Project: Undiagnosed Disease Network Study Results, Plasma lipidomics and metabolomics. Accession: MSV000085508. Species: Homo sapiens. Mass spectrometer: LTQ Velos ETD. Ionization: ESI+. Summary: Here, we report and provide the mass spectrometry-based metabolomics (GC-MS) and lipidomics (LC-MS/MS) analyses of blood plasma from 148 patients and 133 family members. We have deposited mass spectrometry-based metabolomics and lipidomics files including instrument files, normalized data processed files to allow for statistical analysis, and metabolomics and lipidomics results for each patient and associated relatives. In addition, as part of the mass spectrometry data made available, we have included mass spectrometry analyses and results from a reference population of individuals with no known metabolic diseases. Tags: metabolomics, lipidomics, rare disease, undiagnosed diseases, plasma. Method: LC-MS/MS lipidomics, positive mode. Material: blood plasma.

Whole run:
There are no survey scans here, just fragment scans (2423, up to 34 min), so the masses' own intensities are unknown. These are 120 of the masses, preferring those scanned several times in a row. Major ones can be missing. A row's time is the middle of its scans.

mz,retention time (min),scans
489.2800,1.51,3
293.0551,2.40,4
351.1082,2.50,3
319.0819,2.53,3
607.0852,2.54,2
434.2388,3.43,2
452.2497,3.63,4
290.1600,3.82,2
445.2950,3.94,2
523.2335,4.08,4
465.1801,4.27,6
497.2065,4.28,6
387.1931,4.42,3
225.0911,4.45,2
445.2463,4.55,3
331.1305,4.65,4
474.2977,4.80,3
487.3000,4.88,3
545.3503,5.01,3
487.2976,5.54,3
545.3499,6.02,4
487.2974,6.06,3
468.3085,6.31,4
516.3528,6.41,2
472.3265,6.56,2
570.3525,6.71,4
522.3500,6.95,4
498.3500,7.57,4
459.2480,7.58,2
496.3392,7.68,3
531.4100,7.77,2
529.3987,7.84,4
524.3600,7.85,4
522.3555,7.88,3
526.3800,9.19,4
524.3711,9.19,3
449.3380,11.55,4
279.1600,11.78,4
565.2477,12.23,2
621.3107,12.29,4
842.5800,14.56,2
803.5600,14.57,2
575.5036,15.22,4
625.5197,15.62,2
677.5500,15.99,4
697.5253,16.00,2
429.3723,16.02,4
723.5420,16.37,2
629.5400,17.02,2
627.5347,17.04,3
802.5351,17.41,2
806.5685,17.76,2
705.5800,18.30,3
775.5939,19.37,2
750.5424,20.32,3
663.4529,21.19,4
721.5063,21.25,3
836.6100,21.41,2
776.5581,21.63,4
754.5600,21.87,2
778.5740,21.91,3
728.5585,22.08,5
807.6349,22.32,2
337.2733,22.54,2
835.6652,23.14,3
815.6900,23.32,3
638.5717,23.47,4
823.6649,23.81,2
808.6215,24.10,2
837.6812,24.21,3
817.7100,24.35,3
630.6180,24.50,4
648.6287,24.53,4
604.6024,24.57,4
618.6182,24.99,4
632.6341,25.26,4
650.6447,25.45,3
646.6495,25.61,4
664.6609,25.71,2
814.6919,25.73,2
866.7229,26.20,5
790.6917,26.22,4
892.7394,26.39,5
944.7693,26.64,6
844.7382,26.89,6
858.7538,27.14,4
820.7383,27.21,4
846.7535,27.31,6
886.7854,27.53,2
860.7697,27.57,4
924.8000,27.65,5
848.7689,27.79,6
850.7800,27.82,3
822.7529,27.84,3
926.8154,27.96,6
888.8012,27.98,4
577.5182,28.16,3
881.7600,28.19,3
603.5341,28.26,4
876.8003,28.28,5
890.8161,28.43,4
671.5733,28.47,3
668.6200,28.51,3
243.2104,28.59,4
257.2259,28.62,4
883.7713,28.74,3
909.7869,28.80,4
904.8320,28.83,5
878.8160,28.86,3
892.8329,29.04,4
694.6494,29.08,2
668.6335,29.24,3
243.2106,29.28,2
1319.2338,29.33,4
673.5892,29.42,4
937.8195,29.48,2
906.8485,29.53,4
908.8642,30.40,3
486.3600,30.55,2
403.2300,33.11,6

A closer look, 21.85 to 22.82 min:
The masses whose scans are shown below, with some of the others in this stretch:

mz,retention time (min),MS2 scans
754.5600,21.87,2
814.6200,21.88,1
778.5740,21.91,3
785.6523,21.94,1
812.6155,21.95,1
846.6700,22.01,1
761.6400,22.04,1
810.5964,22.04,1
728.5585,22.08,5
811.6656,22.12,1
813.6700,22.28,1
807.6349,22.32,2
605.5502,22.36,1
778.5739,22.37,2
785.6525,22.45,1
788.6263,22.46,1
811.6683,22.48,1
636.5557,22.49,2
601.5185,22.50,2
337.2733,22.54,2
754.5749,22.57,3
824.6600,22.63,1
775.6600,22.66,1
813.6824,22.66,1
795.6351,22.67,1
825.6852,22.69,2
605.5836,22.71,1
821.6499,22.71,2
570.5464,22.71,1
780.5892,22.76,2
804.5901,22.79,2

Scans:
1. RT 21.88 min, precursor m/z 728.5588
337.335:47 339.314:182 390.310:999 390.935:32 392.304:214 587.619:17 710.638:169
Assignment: Tentative composition C41H79NO7P+. This scan alone may not settle the call.

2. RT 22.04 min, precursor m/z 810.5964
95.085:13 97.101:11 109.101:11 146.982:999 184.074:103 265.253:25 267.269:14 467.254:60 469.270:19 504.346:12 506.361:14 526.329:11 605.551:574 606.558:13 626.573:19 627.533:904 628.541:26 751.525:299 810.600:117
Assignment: Mass differences fit C3H9N to 751.525. Ion formula C44H86NNaO8P+; adduct and structure open. This scan alone may not settle the call. (p = 0.92)

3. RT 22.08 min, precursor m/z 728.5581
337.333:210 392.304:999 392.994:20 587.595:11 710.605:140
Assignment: Tentative composition C41H79NO7P+. This scan alone may not settle the call. (p = 0.80)

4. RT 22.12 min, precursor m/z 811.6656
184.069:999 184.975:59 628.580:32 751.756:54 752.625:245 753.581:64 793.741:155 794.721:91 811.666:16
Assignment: Ion formula C47H92N2O6P+; adduct and structure open. This scan alone may not settle the call.

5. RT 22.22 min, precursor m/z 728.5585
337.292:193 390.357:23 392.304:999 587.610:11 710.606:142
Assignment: Likely the lipid PE 36:1 (C41H80NO8P, [M+H-H2O]+). This scan alone may not settle the call. (p = 0.73)

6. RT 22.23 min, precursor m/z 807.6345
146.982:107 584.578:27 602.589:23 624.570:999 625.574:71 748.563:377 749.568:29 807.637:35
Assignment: Mass differences fit C3H9N to 748.563. A weak lead: SM 40:2;O2, C45H89N2O6P, [M+Na]+. (p = 0.51)

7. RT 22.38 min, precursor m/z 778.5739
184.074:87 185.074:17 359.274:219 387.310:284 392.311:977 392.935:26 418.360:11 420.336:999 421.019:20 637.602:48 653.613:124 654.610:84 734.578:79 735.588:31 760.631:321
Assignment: Ion formula C45H81NO7P+; adduct and structure open. This scan alone may not settle the call.

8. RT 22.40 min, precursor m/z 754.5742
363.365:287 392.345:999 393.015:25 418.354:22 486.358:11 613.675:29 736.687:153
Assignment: Ion formula C43H81NO7P+; adduct and structure open. This scan alone may not settle the call. (p = 0.96)

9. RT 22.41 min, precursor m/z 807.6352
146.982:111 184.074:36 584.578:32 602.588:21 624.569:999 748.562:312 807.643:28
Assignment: Mass differences fit C3H9N to 748.562. A weak lead: SM 40:2;O2, C45H89N2O6P, [M+Na]+. (p = 0.51)

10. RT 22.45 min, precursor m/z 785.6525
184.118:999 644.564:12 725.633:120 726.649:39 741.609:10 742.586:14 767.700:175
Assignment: Mass differences fit C2H4O2 to 725.633. Tentative composition C45H90N2O6P+. Much of the strong signal is not assigned to this ion.

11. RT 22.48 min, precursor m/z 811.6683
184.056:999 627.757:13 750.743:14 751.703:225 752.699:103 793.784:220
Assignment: Tentative composition C47H92N2O6P+. This scan alone may not settle the call. Much of the strong signal is not assigned to this ion.

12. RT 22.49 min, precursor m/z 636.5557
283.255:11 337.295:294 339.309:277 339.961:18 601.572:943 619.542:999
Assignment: Tentative composition C39H74NO5+. This scan alone may not settle the call. Much of the strong signal is not assigned to this ion.

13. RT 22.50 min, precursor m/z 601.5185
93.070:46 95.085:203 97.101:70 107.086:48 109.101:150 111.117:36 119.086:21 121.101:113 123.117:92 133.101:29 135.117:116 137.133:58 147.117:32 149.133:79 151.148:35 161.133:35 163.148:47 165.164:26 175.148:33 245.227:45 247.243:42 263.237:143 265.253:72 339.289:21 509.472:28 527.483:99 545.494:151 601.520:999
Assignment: Tentative composition C39H69O4+. (p = 0.85)

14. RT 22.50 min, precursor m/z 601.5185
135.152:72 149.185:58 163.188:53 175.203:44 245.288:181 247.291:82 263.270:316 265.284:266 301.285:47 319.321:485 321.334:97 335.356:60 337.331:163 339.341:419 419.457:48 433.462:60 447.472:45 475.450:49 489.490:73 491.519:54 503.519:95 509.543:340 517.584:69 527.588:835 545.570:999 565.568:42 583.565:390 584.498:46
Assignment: Tentative composition C39H69O4+. This scan alone may not settle the call.

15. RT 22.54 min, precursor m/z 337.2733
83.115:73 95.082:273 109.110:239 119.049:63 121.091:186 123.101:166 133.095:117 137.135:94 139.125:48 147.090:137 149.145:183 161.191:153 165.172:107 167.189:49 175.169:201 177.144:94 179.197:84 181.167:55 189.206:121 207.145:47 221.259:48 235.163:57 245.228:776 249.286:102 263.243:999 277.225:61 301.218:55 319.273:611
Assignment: Tentative composition C21H37O3+.

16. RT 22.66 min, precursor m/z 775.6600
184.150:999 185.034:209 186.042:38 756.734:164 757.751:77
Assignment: Tentative composition C44H90N2O6P+. The selected precursor is its M+2 isotope peak.

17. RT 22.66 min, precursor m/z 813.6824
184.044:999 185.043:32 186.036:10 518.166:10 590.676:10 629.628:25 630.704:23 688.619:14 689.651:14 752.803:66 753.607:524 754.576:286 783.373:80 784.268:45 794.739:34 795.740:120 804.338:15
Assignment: Likely the lipid SM 42:2;O2 (C47H93N2O6P, [M+H]+). This scan alone may not settle the call. (p = 0.89)

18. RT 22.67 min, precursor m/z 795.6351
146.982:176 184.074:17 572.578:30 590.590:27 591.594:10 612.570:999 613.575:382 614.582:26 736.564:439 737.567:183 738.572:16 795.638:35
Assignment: Mass differences fit C3H9N to 736.564. C44H89N2NaO6P+; most likely C44H89N2O6P as [M+Na]+. No structure assigned. (p = 0.78) Likely class: Sphingolipids.

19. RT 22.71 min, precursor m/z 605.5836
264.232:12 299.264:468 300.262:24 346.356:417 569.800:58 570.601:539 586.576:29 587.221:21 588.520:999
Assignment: Reads as inorganic or metal-containing ion. This scan alone may not settle the call. (p = 0.78)

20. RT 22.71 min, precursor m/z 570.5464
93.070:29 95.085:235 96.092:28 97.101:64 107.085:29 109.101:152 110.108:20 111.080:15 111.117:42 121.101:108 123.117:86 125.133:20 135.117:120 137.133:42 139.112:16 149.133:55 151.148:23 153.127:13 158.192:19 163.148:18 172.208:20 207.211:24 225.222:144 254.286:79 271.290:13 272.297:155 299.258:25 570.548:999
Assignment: By mass alone: 135.117 C10H15+, 123.117 C9H15+, 121.101 C9H13+, 109.101 C8H13+, 95.085 C7H11+. No formula scored well. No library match.

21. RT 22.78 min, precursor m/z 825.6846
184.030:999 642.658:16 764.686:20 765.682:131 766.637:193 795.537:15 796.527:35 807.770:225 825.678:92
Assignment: Ion formula C48H94N2O6P+; adduct and structure open. This scan alone may not settle the call.

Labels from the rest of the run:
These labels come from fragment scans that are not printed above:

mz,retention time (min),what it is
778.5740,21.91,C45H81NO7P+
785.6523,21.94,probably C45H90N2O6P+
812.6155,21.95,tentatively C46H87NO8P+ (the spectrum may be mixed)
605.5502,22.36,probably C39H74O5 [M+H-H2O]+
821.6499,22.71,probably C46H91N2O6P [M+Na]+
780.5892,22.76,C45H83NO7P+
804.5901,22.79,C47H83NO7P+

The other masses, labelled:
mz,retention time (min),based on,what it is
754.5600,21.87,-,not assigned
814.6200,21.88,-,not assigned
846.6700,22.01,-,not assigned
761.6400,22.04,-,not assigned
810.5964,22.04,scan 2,probably C44H86NNaO8P+
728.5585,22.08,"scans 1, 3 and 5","likely PE 36:1, C41H80NO8P [M+H-H2O]+"
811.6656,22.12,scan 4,probably C47H92N2O6P+
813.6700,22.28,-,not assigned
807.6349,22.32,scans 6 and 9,"tentatively SM 40:2;O2, C45H89N2O6P [M+Na]+"
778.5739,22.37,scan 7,probably C45H81NO7P+
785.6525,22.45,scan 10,tentatively C45H90N2O6P+ (the spectrum may be mixed)
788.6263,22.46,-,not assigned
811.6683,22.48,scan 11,tentatively C47H92N2O6P+ (the spectrum may be mixed)
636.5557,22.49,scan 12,tentatively C39H74NO5+ (the spectrum may be mixed)
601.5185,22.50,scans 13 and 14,tentatively C39H69O4+
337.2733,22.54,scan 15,tentatively C21H37O3+
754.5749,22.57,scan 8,probably C43H81NO7P+
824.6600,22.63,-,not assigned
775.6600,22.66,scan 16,perhaps an isotope peak of C44H90N2O6P+
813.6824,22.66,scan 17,"likely SM 42:2;O2, C47H93N2O6P [M+H]+"
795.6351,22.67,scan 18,probably C44H89N2O6P [M+Na]+
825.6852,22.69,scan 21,probably C48H94N2O6P+
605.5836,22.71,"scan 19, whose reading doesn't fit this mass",not assigned
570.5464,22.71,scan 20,not assigned